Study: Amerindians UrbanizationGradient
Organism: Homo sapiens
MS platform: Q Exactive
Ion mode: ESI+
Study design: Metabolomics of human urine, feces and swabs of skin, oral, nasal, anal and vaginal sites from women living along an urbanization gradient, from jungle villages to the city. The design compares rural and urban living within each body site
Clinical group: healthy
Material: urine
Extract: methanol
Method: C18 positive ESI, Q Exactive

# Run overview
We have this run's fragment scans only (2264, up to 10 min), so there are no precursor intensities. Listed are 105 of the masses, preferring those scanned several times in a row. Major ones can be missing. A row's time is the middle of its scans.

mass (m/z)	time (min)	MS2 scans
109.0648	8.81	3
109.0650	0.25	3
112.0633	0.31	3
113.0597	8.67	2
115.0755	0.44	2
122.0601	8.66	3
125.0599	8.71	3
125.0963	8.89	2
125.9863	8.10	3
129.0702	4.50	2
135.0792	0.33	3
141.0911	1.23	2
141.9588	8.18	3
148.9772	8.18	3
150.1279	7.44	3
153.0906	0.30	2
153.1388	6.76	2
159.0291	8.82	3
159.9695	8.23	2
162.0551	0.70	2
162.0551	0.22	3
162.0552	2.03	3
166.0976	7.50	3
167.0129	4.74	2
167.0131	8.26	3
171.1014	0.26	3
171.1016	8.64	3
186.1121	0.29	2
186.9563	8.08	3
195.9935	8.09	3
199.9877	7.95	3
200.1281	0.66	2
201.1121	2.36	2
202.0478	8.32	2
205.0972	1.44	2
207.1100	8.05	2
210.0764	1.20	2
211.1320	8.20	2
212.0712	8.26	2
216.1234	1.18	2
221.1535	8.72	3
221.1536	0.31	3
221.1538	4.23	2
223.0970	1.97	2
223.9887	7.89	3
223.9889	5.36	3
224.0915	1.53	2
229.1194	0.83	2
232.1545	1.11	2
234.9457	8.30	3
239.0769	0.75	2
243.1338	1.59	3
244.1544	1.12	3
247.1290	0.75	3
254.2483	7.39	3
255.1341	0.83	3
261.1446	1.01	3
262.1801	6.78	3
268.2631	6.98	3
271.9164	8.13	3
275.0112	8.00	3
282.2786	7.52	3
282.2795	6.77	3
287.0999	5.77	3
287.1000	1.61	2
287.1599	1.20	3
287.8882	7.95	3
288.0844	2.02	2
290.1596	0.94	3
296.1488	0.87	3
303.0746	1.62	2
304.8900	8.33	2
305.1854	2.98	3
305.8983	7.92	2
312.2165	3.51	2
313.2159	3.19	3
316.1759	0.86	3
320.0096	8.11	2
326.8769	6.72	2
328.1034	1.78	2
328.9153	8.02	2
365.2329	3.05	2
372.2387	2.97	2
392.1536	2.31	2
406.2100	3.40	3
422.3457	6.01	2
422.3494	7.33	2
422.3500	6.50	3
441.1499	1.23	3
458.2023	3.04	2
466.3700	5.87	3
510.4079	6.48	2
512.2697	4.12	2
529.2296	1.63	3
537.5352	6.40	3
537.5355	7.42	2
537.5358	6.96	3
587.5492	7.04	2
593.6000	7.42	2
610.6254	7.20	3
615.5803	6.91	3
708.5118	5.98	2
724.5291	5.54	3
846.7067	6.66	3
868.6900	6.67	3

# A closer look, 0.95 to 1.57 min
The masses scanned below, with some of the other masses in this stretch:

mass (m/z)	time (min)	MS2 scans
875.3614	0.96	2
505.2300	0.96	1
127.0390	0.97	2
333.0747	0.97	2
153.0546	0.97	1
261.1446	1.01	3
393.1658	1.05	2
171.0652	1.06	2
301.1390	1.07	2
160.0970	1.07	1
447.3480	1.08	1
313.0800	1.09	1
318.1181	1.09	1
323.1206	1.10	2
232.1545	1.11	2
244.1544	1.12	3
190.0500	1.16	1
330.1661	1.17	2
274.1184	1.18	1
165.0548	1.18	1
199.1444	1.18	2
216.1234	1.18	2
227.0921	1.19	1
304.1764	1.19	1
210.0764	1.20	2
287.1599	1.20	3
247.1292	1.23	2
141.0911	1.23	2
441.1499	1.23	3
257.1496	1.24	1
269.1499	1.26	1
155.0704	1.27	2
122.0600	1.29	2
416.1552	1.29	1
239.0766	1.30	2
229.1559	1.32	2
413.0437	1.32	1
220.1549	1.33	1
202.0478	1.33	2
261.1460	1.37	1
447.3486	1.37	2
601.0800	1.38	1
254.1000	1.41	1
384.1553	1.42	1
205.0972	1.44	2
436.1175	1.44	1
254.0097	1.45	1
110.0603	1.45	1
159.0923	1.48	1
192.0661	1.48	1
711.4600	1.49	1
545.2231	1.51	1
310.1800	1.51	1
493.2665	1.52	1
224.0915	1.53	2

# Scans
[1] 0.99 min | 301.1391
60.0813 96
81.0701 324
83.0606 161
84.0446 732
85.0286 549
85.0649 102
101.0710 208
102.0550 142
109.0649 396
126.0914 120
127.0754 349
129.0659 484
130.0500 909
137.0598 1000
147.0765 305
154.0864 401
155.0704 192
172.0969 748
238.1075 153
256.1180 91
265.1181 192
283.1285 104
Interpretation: Peaks explained: 172.0969 C8H14NO3+, 137.0598 C8H9O2+, 130.0500 C5H8NO3+. The ion is C13H21N2O6+.

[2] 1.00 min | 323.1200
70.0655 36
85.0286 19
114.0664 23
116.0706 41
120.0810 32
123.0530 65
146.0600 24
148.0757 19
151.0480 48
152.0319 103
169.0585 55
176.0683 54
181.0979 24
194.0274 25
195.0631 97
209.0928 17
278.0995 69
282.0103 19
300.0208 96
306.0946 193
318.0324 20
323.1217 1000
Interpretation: Assigned product ions: 306.0946 C13H17NNaO6+, 195.0631 C8H12NaO4+, 152.0319 C5H7NNaO3+. C13H20N2NaO6+; most likely C13H20N2O6 as [M+Na]+. No structure assigned.

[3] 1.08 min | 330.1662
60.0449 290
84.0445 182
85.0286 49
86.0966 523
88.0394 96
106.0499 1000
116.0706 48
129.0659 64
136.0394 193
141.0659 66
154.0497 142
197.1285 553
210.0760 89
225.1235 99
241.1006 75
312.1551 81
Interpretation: Assigned ions: 197.1285 C10H17N2O2+, 106.0499 C3H8NO3+. The ion is C14H24N3O6+.
Possible structures (probability): Glu-Leu-Ser, CC(C)CC(NC(=O)C(N)CCC(=O)O)C(=O)NC(CO)C(=O)O as [M+H-H2O]+ 12%; CC(C)CC(NC(=O)C1CCC(=O)N1)C(=O)NC(CO)C(=O)O as [M+H]+ (in silico) 7%; Glu-Ile-Ser, CCC(C)C(NC(=O)C(N)CCC(=O)O)C(=O)NC(CO)C(=O)O as [M+H-H2O]+ 4%; none of these 77%

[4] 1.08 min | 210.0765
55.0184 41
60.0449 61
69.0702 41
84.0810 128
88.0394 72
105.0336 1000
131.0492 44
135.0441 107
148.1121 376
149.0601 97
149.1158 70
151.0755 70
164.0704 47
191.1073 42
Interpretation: Fragments: 151.0755 C9H11O2+, 149.0601 C9H9O2+, 135.0441 C8H7O2+, 105.0336 C7H5O+, 88.0394 C3H6NO2+, 60.0449 C2H6NO+. The ion is C10H12NO4+.

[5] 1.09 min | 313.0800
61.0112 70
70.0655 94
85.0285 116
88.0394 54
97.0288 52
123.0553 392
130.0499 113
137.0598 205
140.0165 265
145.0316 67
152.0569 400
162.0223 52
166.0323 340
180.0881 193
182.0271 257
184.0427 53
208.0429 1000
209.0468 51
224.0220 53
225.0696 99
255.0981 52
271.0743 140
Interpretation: Small ions: 130.0499 C5H8NO3+, 97.0288 C5H5O2+, 88.0394 C3H6NO2+, 85.0285 C4H5O2+, 70.0655 C4H8N+. No confident formula. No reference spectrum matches.

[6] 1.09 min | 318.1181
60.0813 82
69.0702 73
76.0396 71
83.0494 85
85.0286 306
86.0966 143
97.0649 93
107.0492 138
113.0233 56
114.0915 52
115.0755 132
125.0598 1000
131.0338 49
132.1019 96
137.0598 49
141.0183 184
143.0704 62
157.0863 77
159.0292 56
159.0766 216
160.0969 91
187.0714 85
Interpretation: Peaks explained: 141.0183 C6H5O4+, 125.0598 C7H9O2+, 85.0286 C4H5O2+. C13H20NO8+; most likely C13H16O8 as [M+NH4]+. No structure assigned.

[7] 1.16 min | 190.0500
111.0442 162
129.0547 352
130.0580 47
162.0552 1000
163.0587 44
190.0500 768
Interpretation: C10H8NO3+; most likely C10H7NO3 as [M+H]+. No structure assigned.
Possible structures for C10H7NO3 [M+H]+ (probability): Kynurenic acid, O=C(O)c1cc(=O)c2ccccc2[nH]1 33%; 7H-furo[2,3-f][1,3]benzoxazin-3-one, O=C1COc2c1ccc1c2C=NCO1 3%; none of these 64%

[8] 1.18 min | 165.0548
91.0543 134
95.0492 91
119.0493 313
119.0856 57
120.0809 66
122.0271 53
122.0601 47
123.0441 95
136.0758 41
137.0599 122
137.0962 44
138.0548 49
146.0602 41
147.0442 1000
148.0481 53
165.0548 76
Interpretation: The ion is C9H9O3+.

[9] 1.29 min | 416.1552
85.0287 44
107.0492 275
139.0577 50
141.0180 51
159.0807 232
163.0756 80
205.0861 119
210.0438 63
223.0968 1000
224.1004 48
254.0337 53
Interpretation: Peaks explained: 223.0968 C12H15O4+, 205.0861 C12H13O3+, 163.0756 C10H11O2+, 159.0807 C11H11O+, 141.0180 C6H5O4+, 107.0492 C7H7O+. C18H26NO10+; most likely C18H22O10 as [M+NH4]+. No structure assigned.

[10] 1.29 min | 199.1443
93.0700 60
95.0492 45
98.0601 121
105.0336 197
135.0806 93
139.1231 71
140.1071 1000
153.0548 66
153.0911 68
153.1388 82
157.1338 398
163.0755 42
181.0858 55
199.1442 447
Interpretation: Assigned ions: 157.1338 C8H17N2O+, 153.1388 C9H17N2+, 140.1071 C8H14NO+, 135.0806 C9H11O+, 105.0336 C7H5O+, 98.0601 C5H8NO+. The ion is C10H19N2O2+.

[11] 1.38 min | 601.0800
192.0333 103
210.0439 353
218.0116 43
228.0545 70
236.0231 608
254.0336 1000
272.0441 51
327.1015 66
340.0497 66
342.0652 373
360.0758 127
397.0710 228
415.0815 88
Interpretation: Ranked ion formulas (unconfirmed): C23H25N2O13S2+, score 0.41. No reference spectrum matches.

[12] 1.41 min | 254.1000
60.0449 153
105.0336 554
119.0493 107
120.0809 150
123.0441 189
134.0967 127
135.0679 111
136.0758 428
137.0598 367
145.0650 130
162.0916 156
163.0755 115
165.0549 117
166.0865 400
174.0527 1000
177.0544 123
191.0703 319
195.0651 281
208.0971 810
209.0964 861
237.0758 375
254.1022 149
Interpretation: C10H17NNaO5+; most likely C10H17NO5 as [M+Na]+. No structure assigned. Another ion of the same compound would help confirm this.

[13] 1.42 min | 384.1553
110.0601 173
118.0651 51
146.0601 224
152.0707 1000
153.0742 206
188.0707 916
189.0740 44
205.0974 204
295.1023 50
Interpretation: Fragments: 188.0707 C11H10NO2+, 152.0707 C8H10NO2+, 146.0601 C9H8NO+. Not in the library, but it fragments like H-phe-trp-oh (NC(Cc1ccccc1)C(=O)NC(Cc1c[nH]c2ccccc12)C(=O)O) offset by +31.9898 = +O2. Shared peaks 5, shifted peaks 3. That gives C20H21N3O5 ([M+H]+). Most simply two more oxygens, position undetermined. The formula is firmer than the structure.

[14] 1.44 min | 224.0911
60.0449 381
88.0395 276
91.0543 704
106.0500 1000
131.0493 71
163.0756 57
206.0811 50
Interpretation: C11H14NO4+; most likely C11H13NO4 as [M+H]+. No structure assigned.
Possible structures for C11H13NO4 [M+H]+ (probability): phenylacetylserine, O=C(Cc1ccccc1)NC(CO)C(=O)O 22%; none of these 78%

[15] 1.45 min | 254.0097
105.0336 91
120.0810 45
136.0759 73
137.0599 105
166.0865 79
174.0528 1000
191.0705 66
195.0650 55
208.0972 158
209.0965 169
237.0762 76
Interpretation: Neutral losses: SO3 to 174.0528. Fragments: 174.0528 C8H9NNaO2+, 137.0599 C8H9O2+, 105.0336 C7H5O+. [M+Na]+ of C8H9NO5S; best candidate, uncertain: Paracetamol sulfate, CC(=O)Nc1ccc(OS(=O)(=O)O)cc1.

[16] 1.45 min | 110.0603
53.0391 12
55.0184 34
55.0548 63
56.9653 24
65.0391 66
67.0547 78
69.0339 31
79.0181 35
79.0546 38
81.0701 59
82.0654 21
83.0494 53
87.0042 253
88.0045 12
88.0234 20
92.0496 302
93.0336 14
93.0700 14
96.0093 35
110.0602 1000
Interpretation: Neutral losses: H2O to 92.0496, HCN to 83.0494, HNCO to 67.0547, CH3NO to 65.0391. Assigned ions: 92.0496 C6H6N+, 67.0547 C5H7+, 65.0391 C5H5+. C6H8NO+; most likely C6H7NO as [M+H]+. No structure assigned.
Possible structures for C6H7NO [M+H]+ (probability): 2-aminophenol, Nc1ccccc1O 5%; 2-methyl-4-oxopent-2-enenitrile, CC(=O)C=C(C)C#N 4%; 3-oxocyclopentanecarbonitrile, N#CC1CCC(=O)C1 3%; none of these 88%

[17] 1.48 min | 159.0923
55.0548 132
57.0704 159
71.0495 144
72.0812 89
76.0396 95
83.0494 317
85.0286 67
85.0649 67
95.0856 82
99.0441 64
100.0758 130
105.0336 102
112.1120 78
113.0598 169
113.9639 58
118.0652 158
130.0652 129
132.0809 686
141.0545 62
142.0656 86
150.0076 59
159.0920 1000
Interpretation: Neutral losses: NH3 to 142.0656, HCN to 132.0809. Best ion formula, uncertain: C10H11N2+. This scan alone may not settle the call.

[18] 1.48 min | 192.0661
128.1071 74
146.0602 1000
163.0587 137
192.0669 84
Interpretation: Neutral losses: CH2O2 to 146.0602. C10H10NO3+; most likely C10H9NO3 as [M+H]+. No structure assigned.
Possible structures for C10H9NO3 [M+H]+ (probability): 2-oxo-1,2,3,4-tetrahydroquinoline-4-carboxylic acid, O=C(O)C1CC(O)=Nc2ccccc21 10%; none of these 90%

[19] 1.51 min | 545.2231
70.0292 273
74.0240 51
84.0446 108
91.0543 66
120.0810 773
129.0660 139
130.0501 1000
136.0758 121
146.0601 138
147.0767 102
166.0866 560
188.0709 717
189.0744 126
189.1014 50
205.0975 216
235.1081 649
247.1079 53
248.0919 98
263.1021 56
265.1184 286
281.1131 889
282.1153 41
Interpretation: Small ions: 130.0501 C5H8NO3+, 129.0660 C5H9N2O2+, 120.0810 C8H10N+, 84.0446 C4H6NO+, 70.0292 C3H4NO+. Often a marker: 120.0810 (phenylalanine immonium); isomers are possible. No confident formula. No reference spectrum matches.

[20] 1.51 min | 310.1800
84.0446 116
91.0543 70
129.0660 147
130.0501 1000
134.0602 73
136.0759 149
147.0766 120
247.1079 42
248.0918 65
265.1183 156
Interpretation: Small ions: 147.0766 C5H11N2O3+, 91.0543 C7H7+, 84.0446 C4H6NO+. Ranked ion formulas (unconfirmed): C12H28N3O4S+, score 0.36. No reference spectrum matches.

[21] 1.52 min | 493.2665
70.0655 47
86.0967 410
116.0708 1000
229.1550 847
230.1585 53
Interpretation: Fragment formulas: 229.1550 C11H21N2O3+, 116.0708 C5H10NO2+. Best ion formula, uncertain: C24H37N4O7+.

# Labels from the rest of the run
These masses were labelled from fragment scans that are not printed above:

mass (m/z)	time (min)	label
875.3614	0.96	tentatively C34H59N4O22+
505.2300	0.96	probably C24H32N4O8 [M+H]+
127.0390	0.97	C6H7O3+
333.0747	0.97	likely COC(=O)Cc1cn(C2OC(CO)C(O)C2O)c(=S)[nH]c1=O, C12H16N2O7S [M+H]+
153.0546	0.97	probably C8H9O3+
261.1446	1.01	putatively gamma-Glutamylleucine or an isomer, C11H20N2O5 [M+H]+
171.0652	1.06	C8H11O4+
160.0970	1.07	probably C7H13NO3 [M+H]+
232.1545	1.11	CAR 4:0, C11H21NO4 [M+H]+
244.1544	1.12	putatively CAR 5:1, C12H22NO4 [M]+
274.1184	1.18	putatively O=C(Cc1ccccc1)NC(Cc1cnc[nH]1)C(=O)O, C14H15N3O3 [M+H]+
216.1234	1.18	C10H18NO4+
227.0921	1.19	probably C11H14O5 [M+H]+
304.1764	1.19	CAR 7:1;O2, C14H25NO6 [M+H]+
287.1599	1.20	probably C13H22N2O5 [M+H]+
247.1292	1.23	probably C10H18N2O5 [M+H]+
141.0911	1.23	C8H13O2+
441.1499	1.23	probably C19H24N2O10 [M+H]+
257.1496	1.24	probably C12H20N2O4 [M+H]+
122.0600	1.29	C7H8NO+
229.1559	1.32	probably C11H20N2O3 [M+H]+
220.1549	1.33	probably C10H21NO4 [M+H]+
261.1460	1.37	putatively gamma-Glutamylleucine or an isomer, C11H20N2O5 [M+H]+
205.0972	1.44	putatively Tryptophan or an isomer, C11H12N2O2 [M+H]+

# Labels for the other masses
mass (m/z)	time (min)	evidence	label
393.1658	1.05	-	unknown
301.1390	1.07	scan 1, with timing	probably [M+H]+ of the molecule that gives 323.1206 (C13H20N2O6)
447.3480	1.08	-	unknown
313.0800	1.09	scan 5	unknown
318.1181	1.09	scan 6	probably C13H16O8 [M+NH4]+
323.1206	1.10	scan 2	probably C13H20N2O6 [M+Na]+
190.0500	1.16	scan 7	probably C10H7NO3 [M+H]+
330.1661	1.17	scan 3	C14H24N3O6+
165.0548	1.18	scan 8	C9H9O3+
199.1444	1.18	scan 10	C10H19N2O2+
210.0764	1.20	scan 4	C10H12NO4+
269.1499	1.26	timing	probably [M+H-H2O]+ of the molecule that gives 287.1599 (C13H22N2O5)
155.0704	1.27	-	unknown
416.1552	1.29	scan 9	probably C18H22O10 [M+NH4]+
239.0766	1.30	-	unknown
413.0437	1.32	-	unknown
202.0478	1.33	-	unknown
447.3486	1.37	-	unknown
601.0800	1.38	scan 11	unknown
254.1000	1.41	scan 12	probably C10H17NO5 [M+Na]+
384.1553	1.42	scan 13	probably C20H21N3O5 [M+H]+
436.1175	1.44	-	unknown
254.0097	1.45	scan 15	tentatively Paracetamol sulfate, C8H9NO5S [M+Na]+
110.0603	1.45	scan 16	probably C6H7NO [M+H]+
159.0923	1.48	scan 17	tentatively C10H11N2+
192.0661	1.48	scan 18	probably C10H9NO3 [M+H]+
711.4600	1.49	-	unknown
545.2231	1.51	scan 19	unknown
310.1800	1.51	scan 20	unknown
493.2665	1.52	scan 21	tentatively C24H37N4O7+
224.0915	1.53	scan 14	probably C11H13NO4 [M+H]+

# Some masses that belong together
- At 1.10 min, 2 masses probably come from one molecule, C13H20N2O6: 323.1206 [M+Na]+ and 301.1390 [M+H]+.
- At 1.20 min, 2 masses probably come from one molecule, C13H22N2O5: 287.1599 [M+H]+ and 269.1499 [M+H-H2O]+.